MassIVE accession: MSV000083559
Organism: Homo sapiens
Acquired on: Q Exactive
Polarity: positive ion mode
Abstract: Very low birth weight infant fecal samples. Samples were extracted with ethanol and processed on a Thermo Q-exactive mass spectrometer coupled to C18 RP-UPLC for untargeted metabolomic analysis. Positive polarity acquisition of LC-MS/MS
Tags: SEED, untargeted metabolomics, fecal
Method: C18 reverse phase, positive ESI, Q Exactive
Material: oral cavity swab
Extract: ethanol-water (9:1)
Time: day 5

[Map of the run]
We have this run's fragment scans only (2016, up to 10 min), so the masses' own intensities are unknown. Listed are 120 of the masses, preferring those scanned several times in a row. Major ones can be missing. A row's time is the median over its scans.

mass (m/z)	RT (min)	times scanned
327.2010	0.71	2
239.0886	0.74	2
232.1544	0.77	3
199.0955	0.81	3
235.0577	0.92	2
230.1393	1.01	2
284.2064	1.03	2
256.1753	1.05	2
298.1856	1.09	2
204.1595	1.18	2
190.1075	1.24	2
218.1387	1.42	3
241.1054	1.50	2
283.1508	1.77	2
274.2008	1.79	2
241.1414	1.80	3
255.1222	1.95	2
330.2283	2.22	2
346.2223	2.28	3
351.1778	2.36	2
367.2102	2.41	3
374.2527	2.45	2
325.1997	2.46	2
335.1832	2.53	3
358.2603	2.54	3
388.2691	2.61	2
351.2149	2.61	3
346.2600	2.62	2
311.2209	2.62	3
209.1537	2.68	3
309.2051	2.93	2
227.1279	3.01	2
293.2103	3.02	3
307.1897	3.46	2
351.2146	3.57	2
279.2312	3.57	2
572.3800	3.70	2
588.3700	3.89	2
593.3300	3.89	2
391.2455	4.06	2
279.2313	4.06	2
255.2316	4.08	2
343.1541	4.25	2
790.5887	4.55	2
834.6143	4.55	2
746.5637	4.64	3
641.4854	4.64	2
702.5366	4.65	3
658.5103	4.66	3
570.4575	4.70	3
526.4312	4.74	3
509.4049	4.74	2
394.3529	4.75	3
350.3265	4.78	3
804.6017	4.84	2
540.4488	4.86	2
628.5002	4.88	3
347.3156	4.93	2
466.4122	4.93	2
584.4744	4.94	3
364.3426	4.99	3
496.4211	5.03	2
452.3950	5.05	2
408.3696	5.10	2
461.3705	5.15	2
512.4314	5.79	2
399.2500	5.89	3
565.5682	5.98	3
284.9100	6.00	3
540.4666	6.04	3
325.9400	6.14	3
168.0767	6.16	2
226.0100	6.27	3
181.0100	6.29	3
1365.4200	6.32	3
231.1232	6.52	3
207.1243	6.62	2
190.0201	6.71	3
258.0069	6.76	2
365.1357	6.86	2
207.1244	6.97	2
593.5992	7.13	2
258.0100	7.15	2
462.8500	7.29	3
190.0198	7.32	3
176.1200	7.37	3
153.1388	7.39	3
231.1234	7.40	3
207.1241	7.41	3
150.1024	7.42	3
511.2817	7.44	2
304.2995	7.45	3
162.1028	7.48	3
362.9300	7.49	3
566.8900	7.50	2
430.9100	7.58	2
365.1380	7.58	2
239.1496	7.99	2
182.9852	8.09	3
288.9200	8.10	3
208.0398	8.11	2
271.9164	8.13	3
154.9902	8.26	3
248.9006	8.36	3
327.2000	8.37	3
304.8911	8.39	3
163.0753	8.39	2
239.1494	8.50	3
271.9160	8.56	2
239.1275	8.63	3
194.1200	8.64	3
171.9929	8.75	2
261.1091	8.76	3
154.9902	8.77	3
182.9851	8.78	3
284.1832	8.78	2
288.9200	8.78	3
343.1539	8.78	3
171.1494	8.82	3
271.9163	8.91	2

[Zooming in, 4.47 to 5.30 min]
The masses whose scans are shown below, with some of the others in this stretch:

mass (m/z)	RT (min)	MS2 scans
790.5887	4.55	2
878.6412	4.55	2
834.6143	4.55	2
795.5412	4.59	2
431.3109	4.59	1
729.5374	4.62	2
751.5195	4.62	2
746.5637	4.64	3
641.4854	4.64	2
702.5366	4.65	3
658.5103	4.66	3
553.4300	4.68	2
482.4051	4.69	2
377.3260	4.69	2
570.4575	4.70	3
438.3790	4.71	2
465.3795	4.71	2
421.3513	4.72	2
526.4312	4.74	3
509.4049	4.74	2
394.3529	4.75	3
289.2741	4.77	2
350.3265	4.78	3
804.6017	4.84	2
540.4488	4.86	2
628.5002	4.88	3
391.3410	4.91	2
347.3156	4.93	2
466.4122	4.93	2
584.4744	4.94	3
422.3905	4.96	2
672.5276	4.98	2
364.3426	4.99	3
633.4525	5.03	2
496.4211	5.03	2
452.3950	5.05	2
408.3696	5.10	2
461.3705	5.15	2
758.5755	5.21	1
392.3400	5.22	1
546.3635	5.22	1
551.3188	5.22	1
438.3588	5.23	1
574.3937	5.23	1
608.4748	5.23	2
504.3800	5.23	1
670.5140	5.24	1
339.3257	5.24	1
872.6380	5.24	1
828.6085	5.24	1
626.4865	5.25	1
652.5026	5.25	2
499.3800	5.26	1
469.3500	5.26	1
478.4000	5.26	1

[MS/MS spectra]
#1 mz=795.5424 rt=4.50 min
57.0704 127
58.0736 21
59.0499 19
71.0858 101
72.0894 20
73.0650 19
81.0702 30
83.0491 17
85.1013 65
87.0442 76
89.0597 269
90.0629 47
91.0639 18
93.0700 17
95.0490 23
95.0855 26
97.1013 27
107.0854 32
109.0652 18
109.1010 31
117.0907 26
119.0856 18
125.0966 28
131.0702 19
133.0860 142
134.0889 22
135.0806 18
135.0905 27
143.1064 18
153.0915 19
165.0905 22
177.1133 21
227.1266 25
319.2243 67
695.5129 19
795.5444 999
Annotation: Ion C39H80NaO14+, likely [M+Na]+ of C39H80O14; structure open. This ion alone may not settle the call.
Peak assignments:
  795.5444 = precursor
  177.1133 = C8H17O4+
  165.0905 = C10H13O2+
  153.0915 = C9H13O2+
  143.1064 = C8H15O2+
  135.0806 = C9H11O+
  133.0860 = C6H13O3+
  131.0702 = C6H11O3+
  125.0966 = C8H13O+
  119.0856 = C9H11+
  117.0907 = C6H13O2+
  109.1010 = C8H13+
  109.0652 = C7H9O+
  107.0854 = C8H11+
  97.1013 = C7H13+
  95.0855 = C7H11+
  95.0490 = C6H7O+
  93.0700 = C7H9+
  89.0597 = C4H9O2+
  87.0442 = C4H7O2+
  85.1013 = C6H13+
  83.0491 = C5H7O+
  81.0702 = C6H9+
  73.0650 = C4H9O+
  71.0858 = C5H11+
  59.0499 = C3H7O+
  57.0704 = C4H9+

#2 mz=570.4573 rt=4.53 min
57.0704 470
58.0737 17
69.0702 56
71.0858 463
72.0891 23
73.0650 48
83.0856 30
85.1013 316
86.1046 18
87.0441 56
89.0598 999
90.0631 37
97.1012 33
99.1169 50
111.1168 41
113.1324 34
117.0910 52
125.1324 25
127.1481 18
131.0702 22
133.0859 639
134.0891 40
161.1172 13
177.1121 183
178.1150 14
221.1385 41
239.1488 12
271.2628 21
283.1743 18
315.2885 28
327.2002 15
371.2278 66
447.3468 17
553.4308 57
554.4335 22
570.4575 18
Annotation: Tentatively CCCCCCCCCCCCCOCCOCCOCCOCCOCCOCCOCCOCCO or a related isomer (C29H60O9, [M+NH4]+).
Peak assignments:
  570.4575 = precursor
  553.4308 = C29H61O9+
  371.2278 = C16H35O9+
  221.1385 = C10H21O5+
  177.1121 = C8H17O4+
  133.0859 = C6H13O3+
  117.0910 = C6H13O2+
  111.1168 = C8H15+
  99.1169 = C7H15+
  89.0598 = C4H9O2+
  87.0441 = C4H7O2+
  85.1013 = C6H13+
  73.0650 = C4H9O+
  71.0858 = C5H11+
  69.0702 = C5H9+
  57.0704 = C4H9+
Ranked candidates for C29H60O9 [M+NH4]+:
  CCCCCCCCCCCCCOCCOCCOCCOCCOCCOCCOCCOCCO 0.41
  CC(C)CCCCCCCCCCOCCOCCOCCOCCOCCOCCOCCOCCO 0.10
  not listed 0.49

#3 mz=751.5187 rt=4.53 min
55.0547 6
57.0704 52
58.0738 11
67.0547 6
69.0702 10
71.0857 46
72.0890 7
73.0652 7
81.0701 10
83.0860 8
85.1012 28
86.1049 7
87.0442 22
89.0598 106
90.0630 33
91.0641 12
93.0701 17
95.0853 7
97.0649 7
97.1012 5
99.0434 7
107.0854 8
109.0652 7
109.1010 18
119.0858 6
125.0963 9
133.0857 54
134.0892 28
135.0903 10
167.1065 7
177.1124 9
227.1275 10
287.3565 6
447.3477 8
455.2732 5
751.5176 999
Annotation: Low-mass fragments fit 119.0858 C9H11+, 109.1010 C8H13+, 109.0652 C7H9O+, 107.0854 C8H11+, 97.1012 C7H13+, 95.0853 C7H11+, 93.0701 C7H9+, 89.0598 C4H9O2+, 87.0442 C4H7O2+, 85.1012 C6H13+, 83.0860 C6H11+, 81.0701 C6H9+, 73.0652 C4H9O+, 71.0857 C5H11+, 69.0702 C5H9+, 67.0547 C5H7+, 57.0704 C4H9+, 55.0547 C4H7+.

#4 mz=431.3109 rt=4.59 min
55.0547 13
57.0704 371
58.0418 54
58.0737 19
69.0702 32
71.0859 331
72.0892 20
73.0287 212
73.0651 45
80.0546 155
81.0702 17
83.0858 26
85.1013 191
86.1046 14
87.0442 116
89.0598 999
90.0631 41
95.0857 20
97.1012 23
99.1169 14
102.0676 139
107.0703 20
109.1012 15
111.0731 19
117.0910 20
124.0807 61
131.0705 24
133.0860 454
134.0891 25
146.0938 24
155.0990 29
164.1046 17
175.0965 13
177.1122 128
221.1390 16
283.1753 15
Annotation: Low-mass fragments fit 89.0598 C4H9O2+, 87.0442 C4H7O2+, 85.1013 C6H13+, 73.0287 C3H5O2+, 71.0859 C5H11+, 57.0704 C4H9+. Candidate ion formulas, none certain: C22H43N2O6+, score 0.33.

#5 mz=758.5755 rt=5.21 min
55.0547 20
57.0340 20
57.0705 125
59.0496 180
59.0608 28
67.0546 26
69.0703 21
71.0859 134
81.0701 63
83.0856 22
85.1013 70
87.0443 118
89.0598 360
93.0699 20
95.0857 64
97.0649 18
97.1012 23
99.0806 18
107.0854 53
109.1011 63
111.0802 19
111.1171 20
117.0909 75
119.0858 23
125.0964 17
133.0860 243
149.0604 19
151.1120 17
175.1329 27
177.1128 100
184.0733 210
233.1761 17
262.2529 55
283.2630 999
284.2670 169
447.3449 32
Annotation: Candidate ion formulas, none certain: C42H80NO10+, score 0.54. The first would be C42H79NO10 as [M+H]+. Under C42H80NO10+: assigned ions: 283.2630 C18H35O2+, 262.2529 C18H32N+, 117.0909 C6H13O2+, 109.1011 C8H13+, 107.0854 C8H11+, 95.0857 C7H11+, 87.0443 C4H7O2+, 85.1013 C6H13+, 81.0701 C6H9+, 71.0859 C5H11+, 59.0496 C3H7O+, 57.0705 C4H9+.

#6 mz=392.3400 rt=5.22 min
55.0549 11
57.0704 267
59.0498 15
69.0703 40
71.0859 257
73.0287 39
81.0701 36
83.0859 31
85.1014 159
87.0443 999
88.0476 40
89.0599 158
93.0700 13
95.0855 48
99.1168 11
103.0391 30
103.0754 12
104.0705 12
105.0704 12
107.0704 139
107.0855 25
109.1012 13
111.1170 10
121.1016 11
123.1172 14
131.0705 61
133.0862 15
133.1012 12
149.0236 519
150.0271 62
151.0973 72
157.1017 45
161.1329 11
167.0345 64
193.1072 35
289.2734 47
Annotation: Tentatively 2-[2-(2-tridecoxyethoxy)ethoxy]ethyl acetate, CCCCCCCCCCCCCOCCOCCOCCOC(C)=O or a related isomer (C21H42O5, [M+NH4]+).
Peak assignments:
  289.2734 = C17H37O3+
  157.1017 = C12H13+
  151.0973 = C6H15O4+
  131.0705 = C6H11O3+
  107.0704 = C4H11O3+
  95.0855 = C7H11+
  87.0443 = C4H7O2+
  85.1014 = C6H13+
  71.0859 = C5H11+
  57.0704 = C4H9+

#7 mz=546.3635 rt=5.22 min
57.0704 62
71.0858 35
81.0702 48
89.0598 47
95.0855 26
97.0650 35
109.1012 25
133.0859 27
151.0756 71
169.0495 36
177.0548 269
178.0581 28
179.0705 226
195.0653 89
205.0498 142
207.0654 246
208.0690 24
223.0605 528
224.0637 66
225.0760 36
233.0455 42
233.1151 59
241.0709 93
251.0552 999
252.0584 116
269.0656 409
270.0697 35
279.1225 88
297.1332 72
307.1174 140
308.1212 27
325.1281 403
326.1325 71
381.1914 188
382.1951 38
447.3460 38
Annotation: Ion C28H52NO9+, likely [M+NH4]+ of C28H48O9; structure open.
Peak assignments:
  297.1332 = C15H21O6+
  279.1225 = C15H19O5+
  269.0656 = C12H13O7+
  251.0552 = C12H11O6+
  241.0709 = C11H13O6+
  233.0455 = C12H9O5+
  223.0605 = C11H11O5+
  207.0654 = C11H11O4+
  205.0498 = C11H9O4+
  195.0653 = C10H11O4+
  179.0705 = C10H11O3+
  177.0548 = C10H9O3+
  151.0756 = C9H11O2+
  89.0598 = C4H9O2+
  81.0702 = C6H9+
  57.0704 = C4H9+

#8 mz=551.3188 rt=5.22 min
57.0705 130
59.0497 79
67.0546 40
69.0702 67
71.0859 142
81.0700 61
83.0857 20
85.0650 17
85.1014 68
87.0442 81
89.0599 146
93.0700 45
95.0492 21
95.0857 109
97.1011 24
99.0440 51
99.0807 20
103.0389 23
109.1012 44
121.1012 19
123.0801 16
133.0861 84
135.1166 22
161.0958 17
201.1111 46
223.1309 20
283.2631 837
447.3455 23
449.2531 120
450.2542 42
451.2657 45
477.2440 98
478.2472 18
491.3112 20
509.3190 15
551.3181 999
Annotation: Comes out with scan 7, and the two masses fit one molecule, C28H48O9, as [M+NH4]+ there and [M+Na]+ here. That would make the ion C28H48NaO9+.
Peak assignments:
  551.3181 = precursor
  477.2440 = C24H38NaO8+
  451.2657 = C23H40NaO7+
  283.2631 = C18H35O2+
  133.0861 = C6H13O3+
  109.1012 = C8H13+
  99.0440 = C5H7O2+
  95.0857 = C7H11+
  93.0700 = C7H9+
  89.0599 = C4H9O2+
  87.0442 = C4H7O2+
  85.1014 = C6H13+
  81.0700 = C6H9+
  71.0859 = C5H11+
  69.0702 = C5H9+
  67.0546 = C5H7+
  59.0497 = C3H7O+
  57.0705 = C4H9+

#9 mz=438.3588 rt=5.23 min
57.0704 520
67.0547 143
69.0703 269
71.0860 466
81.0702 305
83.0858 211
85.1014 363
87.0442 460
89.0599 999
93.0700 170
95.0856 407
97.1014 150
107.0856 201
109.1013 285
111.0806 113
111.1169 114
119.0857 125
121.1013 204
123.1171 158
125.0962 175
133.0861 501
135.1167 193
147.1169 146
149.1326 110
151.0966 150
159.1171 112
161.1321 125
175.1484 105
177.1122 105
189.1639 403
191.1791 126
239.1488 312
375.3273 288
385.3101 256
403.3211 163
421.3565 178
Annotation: Ion C26H48NO4+, likely [M+NH4]+ of C26H44O4; structure open. A better scan would help confirm this.
Peak assignments:
  421.3565 = C26H47NO3+•
  403.3211 = C26H43O3+
  385.3101 = C26H41O2+
  375.3273 = C25H43O2+
  191.1791 = C14H23+
  189.1639 = C14H21+
  175.1484 = C13H19+
  161.1321 = C12H17+
  159.1171 = C12H15+
  151.0966 = C6H15O4+
  149.1326 = C11H17+
  147.1169 = C11H15+
  135.1167 = C10H15+
  125.0962 = C8H13O+
  123.1171 = C9H15+
  121.1013 = C9H13+
  119.0857 = C9H11+
  111.1169 = C8H15+
  111.0806 = C7H11O+
  109.1013 = C8H13+
  107.0856 = C8H11+
  97.1014 = C7H13+
  95.0856 = C7H11+
  93.0700 = C7H9+
  87.0442 = C4H7O2+
  85.1014 = C6H13+
  83.0858 = C6H11+
  81.0702 = C6H9+
  71.0860 = C5H11+
  69.0703 = C5H9+
  67.0547 = C5H7+
  57.0704 = C4H9+

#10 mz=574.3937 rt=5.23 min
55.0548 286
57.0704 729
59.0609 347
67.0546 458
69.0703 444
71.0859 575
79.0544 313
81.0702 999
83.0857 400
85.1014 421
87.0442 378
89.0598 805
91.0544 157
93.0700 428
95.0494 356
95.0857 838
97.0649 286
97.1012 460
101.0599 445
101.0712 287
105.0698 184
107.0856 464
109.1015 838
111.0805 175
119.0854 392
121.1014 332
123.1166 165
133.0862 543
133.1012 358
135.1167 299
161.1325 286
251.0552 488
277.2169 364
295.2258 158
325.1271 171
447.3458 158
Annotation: Best ion formula, uncertain: C28H57NNaO9+. This ion alone may not settle the call.
Peak assignments:
  277.2169 = C18H29O2+
  161.1325 = C12H17+
  135.1167 = C10H15+
  133.1012 = C10H13+
  133.0862 = C6H13O3+
  123.1166 = C9H15+
  121.1014 = C9H13+
  119.0854 = C9H11+
  111.0805 = C7H11O+
  109.1015 = C8H13+
  107.0856 = C8H11+
  105.0698 = C8H9+
  101.0599 = C5H9O2+
  97.1012 = C7H13+
  97.0649 = C6H9O+
  95.0857 = C7H11+
  95.0494 = C6H7O+
  93.0700 = C7H9+
  91.0544 = C7H7+
  89.0598 = C4H9O2+
  87.0442 = C4H7O2+
  85.1014 = C6H13+
  83.0857 = C6H11+
  81.0702 = C6H9+
  79.0544 = C6H7+
  71.0859 = C5H11+
  69.0703 = C5H9+
  67.0546 = C5H7+
  57.0704 = C4H9+
  55.0548 = C4H7+

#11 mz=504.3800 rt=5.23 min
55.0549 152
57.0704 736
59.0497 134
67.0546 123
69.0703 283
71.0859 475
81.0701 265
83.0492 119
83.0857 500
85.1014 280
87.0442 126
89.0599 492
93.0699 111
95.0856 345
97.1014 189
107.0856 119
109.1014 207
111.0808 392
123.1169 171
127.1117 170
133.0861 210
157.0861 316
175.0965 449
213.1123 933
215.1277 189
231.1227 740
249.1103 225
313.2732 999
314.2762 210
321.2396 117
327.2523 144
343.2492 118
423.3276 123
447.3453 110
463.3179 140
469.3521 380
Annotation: Low-mass fragments fit 123.1169 C9H15+, 111.0808 C7H11O+, 109.1014 C8H13+, 107.0856 C8H11+, 97.1014 C7H13+, 95.0856 C7H11+, 93.0699 C7H9+, 89.0599 C4H9O2+, 87.0442 C4H7O2+, 85.1014 C6H13+, 83.0857 C6H11+, 81.0701 C6H9+, 71.0859 C5H11+, 69.0703 C5H9+, 67.0546 C5H7+, 59.0497 C3H7O+, 57.0704 C4H9+, 55.0549 C4H7+.

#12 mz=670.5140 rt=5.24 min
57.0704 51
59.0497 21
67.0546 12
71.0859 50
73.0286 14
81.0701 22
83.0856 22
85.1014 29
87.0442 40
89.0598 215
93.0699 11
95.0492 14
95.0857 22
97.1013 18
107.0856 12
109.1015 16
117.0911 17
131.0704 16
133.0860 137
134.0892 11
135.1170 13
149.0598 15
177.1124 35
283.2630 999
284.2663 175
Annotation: Likely CCCCCCCCCCCCCCCC(=O)OCCOCCOCCOCCOCCOCCOCCOCCOCCO or a close isomer (C34H68O11, [M+NH4]+).
Peak assignments:
  283.2630 = C18H35O2+
  133.0860 = C6H13O3+
  89.0598 = C4H9O2+
  87.0442 = C4H7O2+
  71.0859 = C5H11+
  57.0704 = C4H9+

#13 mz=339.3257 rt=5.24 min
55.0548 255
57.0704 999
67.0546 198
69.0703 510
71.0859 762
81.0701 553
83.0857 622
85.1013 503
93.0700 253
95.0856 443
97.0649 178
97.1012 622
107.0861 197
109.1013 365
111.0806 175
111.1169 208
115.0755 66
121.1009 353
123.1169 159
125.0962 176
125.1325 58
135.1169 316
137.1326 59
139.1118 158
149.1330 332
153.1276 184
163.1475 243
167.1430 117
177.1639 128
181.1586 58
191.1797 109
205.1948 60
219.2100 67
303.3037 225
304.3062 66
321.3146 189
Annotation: Ion C22H43O2+, likely [M+H-H2O]+ of C22H44O3; structure open. Class: Fatty Acyls.
Peak assignments:
  321.3146 = C22H41O+
  303.3037 = C22H39+
  181.1586 = C12H21O+
  177.1639 = C13H21+
  167.1430 = C11H19O+
  163.1475 = C12H19+
  153.1276 = C10H17O+
  149.1330 = C11H17+
  139.1118 = C9H15O+
  137.1326 = C10H17+
  135.1169 = C10H15+
  125.1325 = C9H17+
  125.0962 = C8H13O+
  123.1169 = C9H15+
  121.1009 = C9H13+
  115.0755 = C6H11O2+
  111.1169 = C8H15+
  111.0806 = C7H11O+
  109.1013 = C8H13+
  107.0861 = C8H11+
  97.1012 = C7H13+
  97.0649 = C6H9O+
  95.0856 = C7H11+
  93.0700 = C7H9+
  85.1013 = C6H13+
  83.0857 = C6H11+
  81.0701 = C6H9+
  71.0859 = C5H11+
  69.0703 = C5H9+
  67.0546 = C5H7+
  57.0704 = C4H9+
  55.0548 = C4H7+

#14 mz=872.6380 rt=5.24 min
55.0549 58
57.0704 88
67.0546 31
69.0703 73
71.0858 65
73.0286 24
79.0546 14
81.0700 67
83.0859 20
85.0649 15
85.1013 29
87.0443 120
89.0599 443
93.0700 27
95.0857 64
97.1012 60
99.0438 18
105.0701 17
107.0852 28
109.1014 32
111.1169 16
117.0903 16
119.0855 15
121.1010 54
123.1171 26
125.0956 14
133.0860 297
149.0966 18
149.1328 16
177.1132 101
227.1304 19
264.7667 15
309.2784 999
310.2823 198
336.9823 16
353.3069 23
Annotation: Ion C44H90NO15+, likely [M+NH4]+ of C44H86O15; structure open.
Peak assignments:
  309.2784 = C20H37O2+
  177.1132 = C8H17O4+
  133.0860 = C6H13O3+
  121.1010 = C9H13+
  97.1012 = C7H13+
  95.0857 = C7H11+
  89.0599 = C4H9O2+
  87.0443 = C4H7O2+
  81.0700 = C6H9+
  71.0858 = C5H11+
  69.0703 = C5H9+
  57.0704 = C4H9+
  55.0549 = C4H7+
Ranked candidates for C44H86O15 [M+NH4]+:
  CCCCCCCCC=CCCCCCCCC(=O)OCCOCCOCCOCCOCCOCCOCCOCCOCCOCCOCCOCCOCCO (in silico) 0.20
  not listed 0.80

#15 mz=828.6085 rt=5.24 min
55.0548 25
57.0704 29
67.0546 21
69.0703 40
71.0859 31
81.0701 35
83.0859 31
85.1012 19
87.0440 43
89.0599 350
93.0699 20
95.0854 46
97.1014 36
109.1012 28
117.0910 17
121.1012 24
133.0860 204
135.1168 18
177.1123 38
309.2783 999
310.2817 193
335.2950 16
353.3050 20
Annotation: Tentatively CCCCCCCCC=CCCCCCCCC(=O)OCCOCCOCCOCCOCCOCCOCCOCCOCCOCCOCCOCCO or a related isomer (C42H82O14, [M+NH4]+).
Peak assignments:
  309.2783 = C20H37O2+
  133.0860 = C6H13O3+
  95.0854 = C7H11+
  89.0599 = C4H9O2+
  87.0440 = C4H7O2+

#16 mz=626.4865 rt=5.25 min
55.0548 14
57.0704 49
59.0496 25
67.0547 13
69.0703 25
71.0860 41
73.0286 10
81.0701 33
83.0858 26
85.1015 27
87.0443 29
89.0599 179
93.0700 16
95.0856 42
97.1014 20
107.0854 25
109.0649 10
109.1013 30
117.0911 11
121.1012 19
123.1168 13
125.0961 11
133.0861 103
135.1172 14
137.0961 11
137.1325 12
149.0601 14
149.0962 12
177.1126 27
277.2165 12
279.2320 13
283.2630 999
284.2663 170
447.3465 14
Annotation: Likely CCCCCCCCCCCCCCCC(=O)OCCOCCOCCOCCOCCOCCOCCOCCO or a close isomer (C32H64O10, [M+NH4]+). Class: Fatty Acyls.
Peak assignments:
  283.2630 = C18H35O2+
  133.0861 = C6H13O3+
  95.0856 = C7H11+
  89.0599 = C4H9O2+
  71.0860 = C5H11+
  57.0704 = C4H9+

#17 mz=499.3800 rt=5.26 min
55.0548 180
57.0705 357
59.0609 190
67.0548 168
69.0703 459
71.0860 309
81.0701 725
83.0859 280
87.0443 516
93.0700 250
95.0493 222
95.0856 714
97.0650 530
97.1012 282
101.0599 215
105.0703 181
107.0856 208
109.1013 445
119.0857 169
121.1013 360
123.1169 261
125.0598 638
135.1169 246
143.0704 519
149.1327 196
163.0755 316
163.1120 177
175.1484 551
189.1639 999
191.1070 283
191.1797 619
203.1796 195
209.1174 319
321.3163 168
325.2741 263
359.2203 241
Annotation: Best ion formula, uncertain: C32H51O4+.
Peak assignments:
  359.2203 = C22H31O4+
  325.2741 = C20H37O3+
  321.3163 = C22H41O+
  209.1174 = C12H17O3+
  203.1796 = C15H23+
  191.1797 = C14H23+
  191.1070 = C12H15O2+
  189.1639 = C14H21+
  175.1484 = C13H19+
  163.1120 = C11H15O+
  163.0755 = C10H11O2+
  149.1327 = C11H17+
  143.0704 = C7H11O3+
  135.1169 = C10H15+
  125.0598 = C7H9O2+
  123.1169 = C9H15+
  121.1013 = C9H13+
  119.0857 = C9H11+
  109.1013 = C8H13+
  107.0856 = C8H11+
  105.0703 = C8H9+
  101.0599 = C5H9O2+
  97.1012 = C7H13+
  97.0650 = C6H9O+
  95.0856 = C7H11+
  95.0493 = C6H7O+
  93.0700 = C7H9+
  87.0443 = C4H7O2+
  83.0859 = C6H11+
  81.0701 = C6H9+
  71.0860 = C5H11+
  69.0703 = C5H9+
  67.0548 = C5H7+
  57.0705 = C4H9+
  55.0548 = C4H7+

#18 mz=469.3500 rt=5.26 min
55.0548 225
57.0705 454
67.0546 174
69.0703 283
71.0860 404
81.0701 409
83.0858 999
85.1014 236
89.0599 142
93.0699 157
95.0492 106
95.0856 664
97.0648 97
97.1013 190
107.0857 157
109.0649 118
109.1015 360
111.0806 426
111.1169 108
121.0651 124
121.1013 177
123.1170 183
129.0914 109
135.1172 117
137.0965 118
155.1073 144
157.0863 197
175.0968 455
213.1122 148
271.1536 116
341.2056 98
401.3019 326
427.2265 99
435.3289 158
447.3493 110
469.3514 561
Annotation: Best ion formula, uncertain: C27H49O6+.
Peak assignments:
  469.3514 = precursor
  271.1536 = C14H23O5+
  213.1122 = C11H17O4+
  175.0968 = C8H15O4+
  157.0863 = C8H13O3+
  155.1073 = C9H15O2+
  137.0965 = C9H13O+
  135.1172 = C10H15+
  129.0914 = C7H13O2+
  123.1170 = C9H15+
  121.1013 = C9H13+
  121.0651 = C8H9O+
  111.1169 = C8H15+
  111.0806 = C7H11O+
  109.1015 = C8H13+
  109.0649 = C7H9O+
  107.0857 = C8H11+
  97.1013 = C7H13+
  97.0648 = C6H9O+
  95.0856 = C7H11+
  95.0492 = C6H7O+
  93.0699 = C7H9+
  85.1014 = C6H13+
  83.0858 = C6H11+
  81.0701 = C6H9+
  71.0860 = C5H11+
  69.0703 = C5H9+
  67.0546 = C5H7+
  57.0705 = C4H9+
  55.0548 = C4H7+

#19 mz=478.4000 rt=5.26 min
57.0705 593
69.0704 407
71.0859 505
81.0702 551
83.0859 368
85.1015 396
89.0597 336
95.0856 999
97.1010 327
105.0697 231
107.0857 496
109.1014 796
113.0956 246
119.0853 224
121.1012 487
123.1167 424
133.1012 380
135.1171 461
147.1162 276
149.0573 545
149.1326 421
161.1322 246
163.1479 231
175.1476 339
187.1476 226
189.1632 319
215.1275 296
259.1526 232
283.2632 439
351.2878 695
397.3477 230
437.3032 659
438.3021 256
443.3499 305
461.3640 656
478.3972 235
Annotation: Low-mass fragments fit 163.1479 C12H19+, 161.1322 C12H17+, 149.1326 C11H17+, 147.1162 C11H15+, 135.1171 C10H15+, 133.1012 C10H13+, 123.1167 C9H15+, 121.1012 C9H13+, 119.0853 C9H11+, 109.1014 C8H13+, 107.0857 C8H11+, 105.0697 C8H9+, 97.1010 C7H13+, 95.0856 C7H11+, 89.0597 C4H9O2+, 85.1015 C6H13+, 83.0859 C6H11+, 81.0702 C6H9+, 71.0859 C5H11+, 69.0704 C5H9+, 57.0705 C4H9+.

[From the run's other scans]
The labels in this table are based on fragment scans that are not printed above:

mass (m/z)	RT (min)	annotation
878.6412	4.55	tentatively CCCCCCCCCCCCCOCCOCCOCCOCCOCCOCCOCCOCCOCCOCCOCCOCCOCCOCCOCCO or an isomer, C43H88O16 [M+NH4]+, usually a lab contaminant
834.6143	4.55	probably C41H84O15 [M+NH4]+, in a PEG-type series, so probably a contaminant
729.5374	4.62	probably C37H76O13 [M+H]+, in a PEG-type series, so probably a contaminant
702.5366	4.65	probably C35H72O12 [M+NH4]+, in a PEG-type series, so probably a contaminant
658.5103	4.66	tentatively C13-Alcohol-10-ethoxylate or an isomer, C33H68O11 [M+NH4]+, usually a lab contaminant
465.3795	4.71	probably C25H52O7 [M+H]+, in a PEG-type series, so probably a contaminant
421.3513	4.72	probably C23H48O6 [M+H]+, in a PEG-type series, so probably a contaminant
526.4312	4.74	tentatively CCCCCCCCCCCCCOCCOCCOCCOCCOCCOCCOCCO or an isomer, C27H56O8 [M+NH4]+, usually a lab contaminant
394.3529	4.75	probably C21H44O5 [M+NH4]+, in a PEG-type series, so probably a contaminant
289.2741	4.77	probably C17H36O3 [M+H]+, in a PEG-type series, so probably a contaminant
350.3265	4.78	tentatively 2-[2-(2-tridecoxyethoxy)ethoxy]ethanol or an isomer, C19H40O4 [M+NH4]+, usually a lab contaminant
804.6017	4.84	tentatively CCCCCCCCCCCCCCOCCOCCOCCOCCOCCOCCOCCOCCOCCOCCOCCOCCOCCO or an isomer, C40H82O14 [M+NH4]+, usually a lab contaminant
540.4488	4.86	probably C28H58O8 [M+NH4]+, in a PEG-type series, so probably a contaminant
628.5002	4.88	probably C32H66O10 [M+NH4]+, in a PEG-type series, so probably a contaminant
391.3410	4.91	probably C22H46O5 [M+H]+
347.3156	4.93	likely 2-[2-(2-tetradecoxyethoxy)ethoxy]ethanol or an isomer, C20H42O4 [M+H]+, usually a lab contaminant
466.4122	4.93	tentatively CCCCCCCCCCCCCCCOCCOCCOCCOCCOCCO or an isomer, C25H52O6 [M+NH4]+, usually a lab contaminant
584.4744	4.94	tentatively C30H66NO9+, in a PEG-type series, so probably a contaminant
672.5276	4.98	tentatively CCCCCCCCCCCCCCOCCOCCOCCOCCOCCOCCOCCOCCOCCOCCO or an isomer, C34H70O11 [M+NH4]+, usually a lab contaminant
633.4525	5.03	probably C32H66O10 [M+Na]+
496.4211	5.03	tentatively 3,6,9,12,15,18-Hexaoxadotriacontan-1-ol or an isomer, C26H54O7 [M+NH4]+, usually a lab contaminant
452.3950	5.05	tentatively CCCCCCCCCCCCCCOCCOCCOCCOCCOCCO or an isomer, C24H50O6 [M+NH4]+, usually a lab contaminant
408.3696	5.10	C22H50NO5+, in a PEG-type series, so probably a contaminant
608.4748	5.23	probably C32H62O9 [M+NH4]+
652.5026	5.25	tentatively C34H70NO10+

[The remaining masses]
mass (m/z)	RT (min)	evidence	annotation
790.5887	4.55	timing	probably [M+NH4]+ of the molecule that gives 795.5412 (C39H80O14)
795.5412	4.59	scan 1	probably C39H80O14 [M+Na]+
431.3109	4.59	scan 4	unknown
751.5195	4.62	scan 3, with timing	probably [M+Na]+ of the molecule that gives 729.5374 (C37H76O13), in a PEG-type series, so probably a contaminant
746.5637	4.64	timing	probably [M+NH4]+ of the molecule that gives 729.5374 (C37H76O13), in a PEG-type series, so probably a contaminant
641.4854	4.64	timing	probably [M+H]+ of the molecule that gives 658.5103 (tentatively C13-Alcohol-10-ethoxylate or an isomer), usually a lab contaminant
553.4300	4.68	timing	probably [M+H]+ of the molecule that gives 570.4575 (tentatively CCCCCCCCCCCCCOCCOCCOCCOCCOCCOCCOCCOCCO or an isomer), usually a lab contaminant
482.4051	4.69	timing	probably [M+NH4]+ of the molecule that gives 465.3795 (C25H52O7), in a PEG-type series, so probably a contaminant
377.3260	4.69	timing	probably [M+H]+ of the molecule that gives 394.3529 (C21H44O5), in a PEG-type series, so probably a contaminant
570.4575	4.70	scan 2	tentatively CCCCCCCCCCCCCOCCOCCOCCOCCOCCOCCOCCOCCO or an isomer, C29H60O9 [M+NH4]+, usually a lab contaminant
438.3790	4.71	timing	probably [M+NH4]+ of the molecule that gives 421.3513 (C23H48O6), in a PEG-type series, so probably a contaminant
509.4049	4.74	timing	probably [M+H]+ of the molecule that gives 526.4312 (tentatively CCCCCCCCCCCCCOCCOCCOCCOCCOCCOCCOCCO or an isomer), usually a lab contaminant
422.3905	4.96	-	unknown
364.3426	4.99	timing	probably [M+NH4]+ of the molecule that gives 347.3156 (likely 2-[2-(2-tetradecoxyethoxy)ethoxy]ethanol or an isomer), usually a lab contaminant
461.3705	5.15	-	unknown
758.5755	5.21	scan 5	unknown
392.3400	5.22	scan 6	tentatively 2-[2-(2-tridecoxyethoxy)ethoxy]ethyl acetate or an isomer, C21H42O5 [M+NH4]+, usually a lab contaminant
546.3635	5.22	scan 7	probably C28H48O9 [M+NH4]+
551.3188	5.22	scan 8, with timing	probably [M+Na]+ of the molecule that gives 546.3635 (C28H48O9)
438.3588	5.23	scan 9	probably C26H44O4 [M+NH4]+
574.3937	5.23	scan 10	tentatively C28H57NNaO9+
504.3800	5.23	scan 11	unknown
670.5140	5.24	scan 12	likely CCCCCCCCCCCCCCCC(=O)OCCOCCOCCOCCOCCOCCOCCOCCOCCO or an isomer, C34H68O11 [M+NH4]+, usually a lab contaminant
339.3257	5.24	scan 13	probably C22H44O3 [M+H-H2O]+
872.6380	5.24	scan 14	probably C44H86O15 [M+NH4]+
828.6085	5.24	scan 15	tentatively CCCCCCCCC=CCCCCCCCC(=O)OCCOCCOCCOCCOCCOCCOCCOCCOCCOCCOCCOCCO or an isomer, C42H82O14 [M+NH4]+, usually a lab contaminant
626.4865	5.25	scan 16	likely CCCCCCCCCCCCCCCC(=O)OCCOCCOCCOCCOCCOCCOCCOCCO or an isomer, C32H64O10 [M+NH4]+, usually a lab contaminant
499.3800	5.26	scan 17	tentatively C32H51O4+
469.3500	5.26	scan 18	tentatively C27H49O6+
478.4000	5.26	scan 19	unknown

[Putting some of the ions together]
- At 4.59 min, 2 masses probably come from one molecule, C39H80O14: 795.5412 [M+Na]+ and 790.5887 [M+NH4]+.
- At 4.62 min, 3 masses probably come from one molecule, C37H76O13, in a PEG-type series, so probably a contaminant: 729.5374 [M+H]+, 751.5195 [M+Na]+ and 746.5637 [M+NH4]+.
- At 4.66 min, 2 masses probably come from one molecule, tentatively C13-Alcohol-10-ethoxylate or an isomer (C33H68O11), usually a lab contaminant: 658.5103 [M+NH4]+ and 641.4854 [M+H]+.
- At 4.70 min, 2 masses probably come from one molecule, tentatively CCCCCCCCCCCCCOCCOCCOCCOCCOCCOCCOCCOCCO or an isomer (C29H60O9), usually a lab contaminant: 570.4575 [M+NH4]+ and 553.4300 [M+H]+.
- At 4.71 min, 2 masses probably come from one molecule, C25H52O7, in a PEG-type series, so probably a contaminant: 465.3795 [M+H]+ and 482.4051 [M+NH4]+.
- At 4.72 min, 2 masses probably come from one molecule, C23H48O6, in a PEG-type series, so probably a contaminant: 421.3513 [M+H]+ and 438.3790 [M+NH4]+.
- At 4.74 min, 2 masses probably come from one molecule, tentatively CCCCCCCCCCCCCOCCOCCOCCOCCOCCOCCOCCO or an isomer (C27H56O8), usually a lab contaminant: 526.4312 [M+NH4]+ and 509.4049 [M+H]+.
- At 4.75 min, 2 masses probably come from one molecule, C21H44O5, in a PEG-type series, so probably a contaminant: 394.3529 [M+NH4]+ and 377.3260 [M+H]+.
- At 4.93 min, 2 masses probably come from one molecule, likely 2-[2-(2-tetradecoxyethoxy)ethoxy]ethanol or an isomer (C20H42O4), usually a lab contaminant: 347.3156 [M+H]+ and 364.3426 [M+NH4]+.
- At 5.22 min, 2 masses probably come from one molecule, C28H48O9: 546.3635 [M+NH4]+ and 551.3188 [M+Na]+.